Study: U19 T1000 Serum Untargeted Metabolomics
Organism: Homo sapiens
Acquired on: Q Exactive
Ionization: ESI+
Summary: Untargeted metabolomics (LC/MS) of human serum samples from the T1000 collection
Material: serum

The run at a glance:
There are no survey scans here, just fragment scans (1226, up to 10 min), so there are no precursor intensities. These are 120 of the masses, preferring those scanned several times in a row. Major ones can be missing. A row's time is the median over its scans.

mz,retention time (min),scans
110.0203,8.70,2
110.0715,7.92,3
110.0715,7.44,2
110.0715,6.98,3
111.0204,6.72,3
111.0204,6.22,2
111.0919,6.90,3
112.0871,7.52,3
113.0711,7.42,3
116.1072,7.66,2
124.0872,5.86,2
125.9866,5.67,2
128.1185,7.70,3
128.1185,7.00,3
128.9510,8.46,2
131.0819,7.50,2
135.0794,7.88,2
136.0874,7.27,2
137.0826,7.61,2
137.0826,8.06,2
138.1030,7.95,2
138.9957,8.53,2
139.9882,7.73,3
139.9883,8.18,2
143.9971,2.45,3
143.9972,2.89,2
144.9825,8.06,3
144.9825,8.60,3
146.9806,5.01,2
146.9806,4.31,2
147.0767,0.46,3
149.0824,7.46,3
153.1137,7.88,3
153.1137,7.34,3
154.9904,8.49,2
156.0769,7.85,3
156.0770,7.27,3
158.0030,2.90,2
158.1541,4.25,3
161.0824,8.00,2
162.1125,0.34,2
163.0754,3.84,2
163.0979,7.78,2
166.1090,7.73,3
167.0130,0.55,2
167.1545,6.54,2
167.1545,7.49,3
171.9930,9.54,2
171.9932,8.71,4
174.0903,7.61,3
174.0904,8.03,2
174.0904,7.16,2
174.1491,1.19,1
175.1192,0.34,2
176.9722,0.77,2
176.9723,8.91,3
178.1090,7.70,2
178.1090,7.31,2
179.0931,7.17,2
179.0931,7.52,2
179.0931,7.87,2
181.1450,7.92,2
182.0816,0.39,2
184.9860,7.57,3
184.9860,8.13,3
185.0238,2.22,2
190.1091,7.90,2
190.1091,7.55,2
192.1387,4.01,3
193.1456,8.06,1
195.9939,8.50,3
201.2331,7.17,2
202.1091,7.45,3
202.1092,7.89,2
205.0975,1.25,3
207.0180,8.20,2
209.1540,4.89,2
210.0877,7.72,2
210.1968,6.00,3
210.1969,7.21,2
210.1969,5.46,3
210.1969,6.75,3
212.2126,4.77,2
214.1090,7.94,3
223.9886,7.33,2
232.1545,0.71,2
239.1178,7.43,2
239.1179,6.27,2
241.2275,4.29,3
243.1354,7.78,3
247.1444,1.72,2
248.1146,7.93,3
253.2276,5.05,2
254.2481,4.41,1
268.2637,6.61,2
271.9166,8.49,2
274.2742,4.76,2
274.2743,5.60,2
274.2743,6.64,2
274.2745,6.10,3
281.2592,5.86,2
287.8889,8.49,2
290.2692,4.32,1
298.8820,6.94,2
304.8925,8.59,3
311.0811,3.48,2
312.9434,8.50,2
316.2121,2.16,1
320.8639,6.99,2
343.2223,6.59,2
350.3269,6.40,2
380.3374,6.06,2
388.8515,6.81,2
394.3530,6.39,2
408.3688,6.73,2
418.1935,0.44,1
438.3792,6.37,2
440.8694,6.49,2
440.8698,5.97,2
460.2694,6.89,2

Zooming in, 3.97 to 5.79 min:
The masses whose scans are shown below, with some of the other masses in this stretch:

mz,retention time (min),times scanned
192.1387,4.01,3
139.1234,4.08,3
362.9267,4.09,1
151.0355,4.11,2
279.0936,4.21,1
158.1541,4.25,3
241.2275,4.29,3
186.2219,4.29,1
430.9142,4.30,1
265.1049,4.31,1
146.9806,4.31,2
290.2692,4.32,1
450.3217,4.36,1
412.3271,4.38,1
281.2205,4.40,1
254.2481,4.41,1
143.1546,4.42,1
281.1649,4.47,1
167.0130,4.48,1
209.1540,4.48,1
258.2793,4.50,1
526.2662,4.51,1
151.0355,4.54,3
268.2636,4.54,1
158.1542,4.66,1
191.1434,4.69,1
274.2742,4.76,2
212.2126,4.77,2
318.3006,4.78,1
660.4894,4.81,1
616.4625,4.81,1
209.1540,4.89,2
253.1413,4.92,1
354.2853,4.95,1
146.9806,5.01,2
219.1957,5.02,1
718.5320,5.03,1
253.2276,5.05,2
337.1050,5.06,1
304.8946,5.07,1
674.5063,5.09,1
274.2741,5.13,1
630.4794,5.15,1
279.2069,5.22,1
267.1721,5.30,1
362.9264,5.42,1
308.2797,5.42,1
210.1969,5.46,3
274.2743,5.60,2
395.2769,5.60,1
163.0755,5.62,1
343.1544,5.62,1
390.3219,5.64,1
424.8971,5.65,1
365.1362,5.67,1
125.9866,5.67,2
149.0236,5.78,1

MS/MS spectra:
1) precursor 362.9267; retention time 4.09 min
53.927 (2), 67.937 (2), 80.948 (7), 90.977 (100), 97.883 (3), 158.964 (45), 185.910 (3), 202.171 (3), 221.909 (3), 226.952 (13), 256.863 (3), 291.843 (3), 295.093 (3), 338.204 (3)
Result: Likely salt cluster ion. (p = 0.94)

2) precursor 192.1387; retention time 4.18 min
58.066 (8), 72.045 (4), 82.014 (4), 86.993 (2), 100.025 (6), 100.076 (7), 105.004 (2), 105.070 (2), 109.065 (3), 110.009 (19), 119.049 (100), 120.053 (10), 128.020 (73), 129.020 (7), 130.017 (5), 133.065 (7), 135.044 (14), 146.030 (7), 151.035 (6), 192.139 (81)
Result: The ion is C12H18NO+.

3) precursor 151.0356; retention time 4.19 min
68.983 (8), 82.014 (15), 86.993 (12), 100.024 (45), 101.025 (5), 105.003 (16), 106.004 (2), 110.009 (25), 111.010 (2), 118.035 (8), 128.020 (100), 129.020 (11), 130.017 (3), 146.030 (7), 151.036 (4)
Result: Probably not a sample metabolite as such: magnesium adduct ion, MgC5H7N2O2+. (p = 0.79)

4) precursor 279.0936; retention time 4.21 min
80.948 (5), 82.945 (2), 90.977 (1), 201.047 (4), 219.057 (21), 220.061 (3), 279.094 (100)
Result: Ion formula probably C18H16OP+.

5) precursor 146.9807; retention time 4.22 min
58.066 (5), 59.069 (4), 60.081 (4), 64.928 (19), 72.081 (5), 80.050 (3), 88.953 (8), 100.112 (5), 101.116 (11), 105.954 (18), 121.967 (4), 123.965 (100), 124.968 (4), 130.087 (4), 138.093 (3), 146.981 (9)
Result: Likely inorganic or metal-containing ion. (p = 0.80)

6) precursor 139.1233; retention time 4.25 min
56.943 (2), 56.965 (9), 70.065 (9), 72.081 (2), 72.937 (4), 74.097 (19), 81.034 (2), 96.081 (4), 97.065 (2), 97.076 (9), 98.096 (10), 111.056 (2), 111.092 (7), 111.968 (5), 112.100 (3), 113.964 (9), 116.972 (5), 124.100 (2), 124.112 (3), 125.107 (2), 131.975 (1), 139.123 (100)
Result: Ion formula probably C8H15N2+. This scan alone may not settle the call. (p = 0.72).
Peaks:
- m/z 139.123 C8H15N2+ precursor
- m/z 125.107 C7H13N2+
- m/z 111.092 C6H11N2+
- m/z 98.096 C6H12N+
- m/z 97.076 C5H9N2+
- m/z 96.081 C6H10N+
- m/z 74.097 C4H12N+
- m/z 72.081 C4H10N+
- m/z 70.065 C4H8N+

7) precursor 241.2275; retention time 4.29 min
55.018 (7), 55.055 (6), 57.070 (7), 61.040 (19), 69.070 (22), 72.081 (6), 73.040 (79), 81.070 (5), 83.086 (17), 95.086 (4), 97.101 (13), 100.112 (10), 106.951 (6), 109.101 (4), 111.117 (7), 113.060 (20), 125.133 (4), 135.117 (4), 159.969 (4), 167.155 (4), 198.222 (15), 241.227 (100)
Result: C14H29N2O+; most likely C14H28N2O as [M+H]+. No structure assigned. (p = 0.86).
Ranked candidates for C14H28N2O [M+H]+:
- 4-undecylimidazolidin-2-one, CCCCCCCCCCCC1CNC(=O)N1 0.08
- 5,5-dipentyl-1,3-diazinan-2-one, CCCCCC1(CCCCC)CNC(=O)NC1 0.07
- 4,5,6-tri(propan-2-yl)-1,3-diazepan-2-one, CC(C)C1CNC(=O)NC(C(C)C)C1C(C)C 0.04
- CCCCCC1(CCCCC)CCNC(=O)N1 (in silico) 0.03
- something else 0.78
Peaks:
- m/z 241.227 C14H29N2O+ precursor
- m/z 198.222 C13H28N+
- m/z 167.155 C10H19N2+
- m/z 125.133 C9H17+
- m/z 111.117 C8H15+
- m/z 109.101 C8H13+
- m/z 100.112 C6H14N+
- m/z 97.101 C7H13+
- m/z 95.086 C7H11+
- m/z 83.086 C6H11+
- m/z 81.070 C6H9+
- m/z 73.040 C2H5N2O+
- m/z 72.081 C4H10N+
- m/z 69.070 C5H9+
- m/z 57.070 C4H9+
- m/z 55.055 C4H7+
- m/z 55.018 C3H3O+

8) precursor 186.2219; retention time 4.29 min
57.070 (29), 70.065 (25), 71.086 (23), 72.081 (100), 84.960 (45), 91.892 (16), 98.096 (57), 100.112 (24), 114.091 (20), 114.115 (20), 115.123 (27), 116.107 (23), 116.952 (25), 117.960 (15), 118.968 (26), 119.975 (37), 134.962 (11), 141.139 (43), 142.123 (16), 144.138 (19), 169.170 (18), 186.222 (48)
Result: Ion formula probably C12H28N+. Much of the strong signal is not assigned to this ion.

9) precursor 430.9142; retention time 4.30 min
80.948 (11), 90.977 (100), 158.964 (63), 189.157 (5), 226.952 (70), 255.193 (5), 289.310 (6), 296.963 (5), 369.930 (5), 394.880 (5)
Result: Likely salt cluster ion. (p = 0.84)

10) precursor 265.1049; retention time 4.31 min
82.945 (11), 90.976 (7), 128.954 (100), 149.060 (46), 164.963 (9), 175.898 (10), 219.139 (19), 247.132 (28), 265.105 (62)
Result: The ion is C12H18NaO5+. Another ion of the same compound would help confirm this. Much of the strong signal is not assigned to this ion.

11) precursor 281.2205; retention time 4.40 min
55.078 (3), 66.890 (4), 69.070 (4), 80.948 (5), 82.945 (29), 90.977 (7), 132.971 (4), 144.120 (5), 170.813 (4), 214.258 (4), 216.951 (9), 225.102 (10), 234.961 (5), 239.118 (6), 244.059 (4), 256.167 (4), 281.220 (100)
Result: The ion is C14H30N2NaO2+. Another ion of the same compound would help confirm this.

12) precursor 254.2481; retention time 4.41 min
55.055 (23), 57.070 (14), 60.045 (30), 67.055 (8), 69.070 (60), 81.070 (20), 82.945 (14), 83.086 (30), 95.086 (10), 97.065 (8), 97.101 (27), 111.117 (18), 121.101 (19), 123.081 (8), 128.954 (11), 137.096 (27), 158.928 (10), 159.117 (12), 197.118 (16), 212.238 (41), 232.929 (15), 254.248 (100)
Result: C16H32NO+; most likely C16H31NO as [M+H]+. No structure assigned. (p = 0.87).
Ranked candidates for C16H31NO [M+H]+:
- N-[(E)-tetradec-2-enyl]acetamide, CCCCCCCCCCCC=CCNC(C)=O 0.22
- something else 0.78
Peaks:
- m/z 254.248 C16H32NO+ precursor
- m/z 212.238 C14H30N+
- m/z 137.096 C9H13O+
- m/z 123.081 C8H11O+
- m/z 121.101 C9H13+
- m/z 111.117 C8H15+
- m/z 97.101 C7H13+
- m/z 97.065 C6H9O+
- m/z 95.086 C7H11+
- m/z 83.086 C6H11+
- m/z 81.070 C6H9+
- m/z 69.070 C5H9+
- m/z 67.055 C5H7+
- m/z 60.045 C2H6NO+
- m/z 57.070 C4H9+
- m/z 55.055 C4H7+

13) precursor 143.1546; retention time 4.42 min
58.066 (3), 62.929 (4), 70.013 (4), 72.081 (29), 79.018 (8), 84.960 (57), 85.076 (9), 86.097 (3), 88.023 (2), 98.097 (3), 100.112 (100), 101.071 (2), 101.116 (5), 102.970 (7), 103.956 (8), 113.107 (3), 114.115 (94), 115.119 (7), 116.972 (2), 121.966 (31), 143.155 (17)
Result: C8H19N2+; most likely C8H18N2 as [M+H]+. No structure assigned. (p = 0.75).
Peaks:
- m/z 143.155 C8H19N2+ precursor
- m/z 100.112 C6H14N+
- m/z 85.076 C4H9N2+
- m/z 72.081 C4H10N+

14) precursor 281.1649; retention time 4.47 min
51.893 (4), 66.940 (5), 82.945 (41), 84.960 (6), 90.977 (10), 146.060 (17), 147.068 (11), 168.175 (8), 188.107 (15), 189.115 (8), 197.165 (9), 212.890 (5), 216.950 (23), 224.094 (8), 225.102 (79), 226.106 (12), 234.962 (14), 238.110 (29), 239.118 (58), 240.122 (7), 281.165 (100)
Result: Ion formula probably C18H21N2O+. (p = 0.73).
Peaks:
- m/z 281.165 C18H21N2O+ precursor
- m/z 239.118 C15H15N2O+
- m/z 238.110 C15H14N2O+•
- m/z 225.102 C14H13N2O+
- m/z 224.094 C14H12N2O+•
- m/z 188.107 C12H14NO+
- m/z 147.068 C9H9NO+•
- m/z 146.060 C9H8NO+

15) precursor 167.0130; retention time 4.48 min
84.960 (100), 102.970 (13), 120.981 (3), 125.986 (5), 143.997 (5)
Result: Likely inorganic or metal-containing ion. (p = 0.80)

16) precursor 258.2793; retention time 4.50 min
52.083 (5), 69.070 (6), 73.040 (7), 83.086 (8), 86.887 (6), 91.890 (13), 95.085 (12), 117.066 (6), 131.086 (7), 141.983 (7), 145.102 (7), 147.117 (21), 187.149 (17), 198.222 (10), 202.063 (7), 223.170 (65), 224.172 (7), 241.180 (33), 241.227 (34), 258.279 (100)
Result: Ion formula probably C16H36NO+. This scan alone may not settle the call. Much of the strong signal is not assigned to this ion.

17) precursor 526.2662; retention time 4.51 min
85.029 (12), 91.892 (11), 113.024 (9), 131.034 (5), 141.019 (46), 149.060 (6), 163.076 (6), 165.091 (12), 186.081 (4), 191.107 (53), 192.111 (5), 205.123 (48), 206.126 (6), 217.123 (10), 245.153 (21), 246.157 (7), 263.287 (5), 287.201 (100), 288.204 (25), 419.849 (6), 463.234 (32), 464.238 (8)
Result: C26H40NO10+; most likely C26H36O10 as [M+NH4]+. No structure assigned. (p = 0.87). Likely class: Prenol lipids.
Peaks:
- m/z 463.234 C25H35O8+
- m/z 287.201 C19H27O2+
- m/z 245.153 C16H21O2+
- m/z 217.123 C14H17O2+
- m/z 205.123 C13H17O2+
- m/z 191.107 C12H15O2+
- m/z 165.091 C10H13O2+
- m/z 163.076 C10H11O2+
- m/z 149.060 C9H9O2+
- m/z 141.019 C6H5O4+
- m/z 131.034 C5H7O4+
- m/z 113.024 C5H5O3+
- m/z 85.029 C4H5O2+

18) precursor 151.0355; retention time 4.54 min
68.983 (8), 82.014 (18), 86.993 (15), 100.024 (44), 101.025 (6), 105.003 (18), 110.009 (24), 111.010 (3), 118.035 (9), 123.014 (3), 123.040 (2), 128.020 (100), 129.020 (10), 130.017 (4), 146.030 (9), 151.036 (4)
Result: Probably not a sample metabolite as such: magnesium adduct ion, MgC5H7N2O2+. (p = 0.79)

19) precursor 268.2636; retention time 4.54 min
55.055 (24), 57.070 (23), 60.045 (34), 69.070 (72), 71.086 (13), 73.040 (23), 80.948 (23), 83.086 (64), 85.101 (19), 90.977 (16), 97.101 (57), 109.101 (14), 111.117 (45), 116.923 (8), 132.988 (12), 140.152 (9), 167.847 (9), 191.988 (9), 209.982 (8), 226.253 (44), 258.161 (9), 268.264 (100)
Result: Ion formula probably C17H34NO+. (p = 0.88).
Peaks:
- m/z 268.264 C17H34NO+ precursor
- m/z 226.253 C15H32N+
- m/z 111.117 C8H15+
- m/z 109.101 C8H13+
- m/z 97.101 C7H13+
- m/z 85.101 C6H13+
- m/z 83.086 C6H11+
- m/z 71.086 C5H11+
- m/z 69.070 C5H9+
- m/z 60.045 C2H6NO+
- m/z 57.070 C4H9+
- m/z 55.055 C4H7+

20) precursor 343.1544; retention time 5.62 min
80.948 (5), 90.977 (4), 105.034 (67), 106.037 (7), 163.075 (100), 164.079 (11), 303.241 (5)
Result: Tentatively Di(propylene glycol) dibenzoate, CC(COCC(C)OC(=O)c1ccccc1)OC(=O)c1ccccc1 (C20H22O5, [M+H]+). (p = 0.61). Likely class: Benzene and substituted derivatives.
Ranked candidates for C20H22O5 [M+H]+:
- Di(propylene glycol) dibenzoate, CC(COCC(C)OC(=O)c1ccccc1)OC(=O)c1ccccc1 0.61
- 2-(2-benzoyloxypropoxy)propyl benzoate, CC(COC(=O)c1ccccc1)OCC(C)OC(=O)c1ccccc1 0.11
- 3-(3-benzoyloxypropoxy)propyl benzoate, O=C(OCCCOCCCOC(=O)c1ccccc1)c1ccccc1 0.10
- 2-(1-benzoyloxypropan-2-yloxy)propyl benzoate, CC(COC(=O)c1ccccc1)OC(C)COC(=O)c1ccccc1 0.09
- something else 0.09
Peaks:
- m/z 163.075 C10H11O2+
- m/z 105.034 C7H5O+

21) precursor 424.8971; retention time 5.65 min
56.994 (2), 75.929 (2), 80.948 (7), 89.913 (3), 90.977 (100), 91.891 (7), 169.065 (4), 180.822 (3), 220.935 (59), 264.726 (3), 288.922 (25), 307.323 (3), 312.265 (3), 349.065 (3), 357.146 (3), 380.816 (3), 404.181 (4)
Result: Likely inorganic or metal-containing ion. This scan alone may not settle the call. (p = 0.78)

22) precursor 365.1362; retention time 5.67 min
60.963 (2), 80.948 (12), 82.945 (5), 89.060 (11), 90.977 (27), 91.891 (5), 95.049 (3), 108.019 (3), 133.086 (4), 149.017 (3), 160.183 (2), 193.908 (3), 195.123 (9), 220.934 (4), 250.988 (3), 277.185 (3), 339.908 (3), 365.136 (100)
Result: Appears at about the same time as scan 20, and together they fit one molecule, C20H22O5, as [M+H]+ there and [M+Na]+ here. That would make the ion C20H22NaO5+.

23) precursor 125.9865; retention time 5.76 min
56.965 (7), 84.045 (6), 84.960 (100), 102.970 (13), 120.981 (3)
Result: Probably not a sample metabolite as such: calcium adduct ion, CaC3H4NO2+. (p = 0.65)

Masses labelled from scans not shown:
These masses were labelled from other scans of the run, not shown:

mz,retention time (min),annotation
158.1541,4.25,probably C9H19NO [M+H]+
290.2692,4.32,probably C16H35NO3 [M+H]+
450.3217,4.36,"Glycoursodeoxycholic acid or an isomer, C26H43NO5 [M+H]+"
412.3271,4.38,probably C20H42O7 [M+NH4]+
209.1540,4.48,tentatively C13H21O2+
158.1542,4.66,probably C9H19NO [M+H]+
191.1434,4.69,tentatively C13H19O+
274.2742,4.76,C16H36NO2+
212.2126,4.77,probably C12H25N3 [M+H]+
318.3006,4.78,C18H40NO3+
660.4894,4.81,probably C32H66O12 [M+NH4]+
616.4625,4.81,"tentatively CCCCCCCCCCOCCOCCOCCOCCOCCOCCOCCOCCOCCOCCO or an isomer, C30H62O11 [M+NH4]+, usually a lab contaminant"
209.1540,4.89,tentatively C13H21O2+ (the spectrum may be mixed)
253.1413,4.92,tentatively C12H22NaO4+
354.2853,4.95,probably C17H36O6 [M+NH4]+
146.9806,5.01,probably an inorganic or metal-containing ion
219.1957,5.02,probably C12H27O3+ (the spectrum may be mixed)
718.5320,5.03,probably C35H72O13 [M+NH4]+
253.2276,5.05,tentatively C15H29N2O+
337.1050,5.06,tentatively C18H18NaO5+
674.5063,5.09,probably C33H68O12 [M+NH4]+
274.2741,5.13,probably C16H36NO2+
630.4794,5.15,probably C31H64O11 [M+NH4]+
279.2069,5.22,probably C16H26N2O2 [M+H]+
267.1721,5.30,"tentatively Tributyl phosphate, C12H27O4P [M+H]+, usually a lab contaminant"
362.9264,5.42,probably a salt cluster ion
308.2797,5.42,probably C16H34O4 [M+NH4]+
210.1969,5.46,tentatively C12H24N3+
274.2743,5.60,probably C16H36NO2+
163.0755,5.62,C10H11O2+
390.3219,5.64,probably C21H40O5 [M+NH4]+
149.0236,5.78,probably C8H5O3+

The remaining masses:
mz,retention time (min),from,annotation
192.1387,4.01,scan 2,probably C12H18NO+
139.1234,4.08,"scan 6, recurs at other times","tentatively C8H15N2+ (perhaps background, or a peak's tail)"
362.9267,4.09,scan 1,probably a salt cluster ion
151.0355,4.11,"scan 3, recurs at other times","probably a magnesium adduct ion (perhaps background, or a peak's tail)"
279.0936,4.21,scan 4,tentatively C18H16OP+
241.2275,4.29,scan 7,probably C14H28N2O [M+H]+
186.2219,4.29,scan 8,tentatively C12H28N+ (the spectrum may be mixed)
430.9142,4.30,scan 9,probably a salt cluster ion
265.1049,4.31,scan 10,probably C12H18NaO5+ (the spectrum may be mixed)
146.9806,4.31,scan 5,probably an inorganic or metal-containing ion
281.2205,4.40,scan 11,probably C14H30N2NaO2+
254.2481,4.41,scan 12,probably C16H31NO [M+H]+
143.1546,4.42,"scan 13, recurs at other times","probably C8H18N2 [M+H]+ (perhaps background, or a peak's tail)"
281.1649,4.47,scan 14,tentatively C18H21N2O+
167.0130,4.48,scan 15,probably an inorganic or metal-containing ion
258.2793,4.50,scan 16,tentatively C16H36NO+ (the spectrum may be mixed)
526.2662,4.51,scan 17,probably C26H36O10 [M+NH4]+
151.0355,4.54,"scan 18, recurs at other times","probably a magnesium adduct ion (perhaps background, or a peak's tail)"
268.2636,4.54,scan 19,tentatively C17H34NO+
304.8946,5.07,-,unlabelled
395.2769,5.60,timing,probably [M+Na]+ of the molecule that gives 390.3219 (C21H40O5)
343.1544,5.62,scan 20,"tentatively Di(propylene glycol) dibenzoate, C20H22O5 [M+H]+, usually a lab contaminant"
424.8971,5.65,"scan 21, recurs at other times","probably an inorganic or metal-containing ion (perhaps background, or a peak's tail)"
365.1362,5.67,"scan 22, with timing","probably [M+Na]+ of the molecule that gives 343.1544 (tentatively Di(propylene glycol) dibenzoate), usually a lab contaminant"
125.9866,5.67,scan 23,probably a calcium adduct ion

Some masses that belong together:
- At 5.62 min, 2 masses probably come from one molecule, tentatively Di(propylene glycol) dibenzoate (C20H22O5), usually a lab contaminant: 343.1544 [M+H]+ and 365.1362 [M+Na]+.
- At 5.64 min, 2 masses probably come from one molecule, C21H40O5: 390.3219 [M+NH4]+ and 395.2769 [M+Na]+.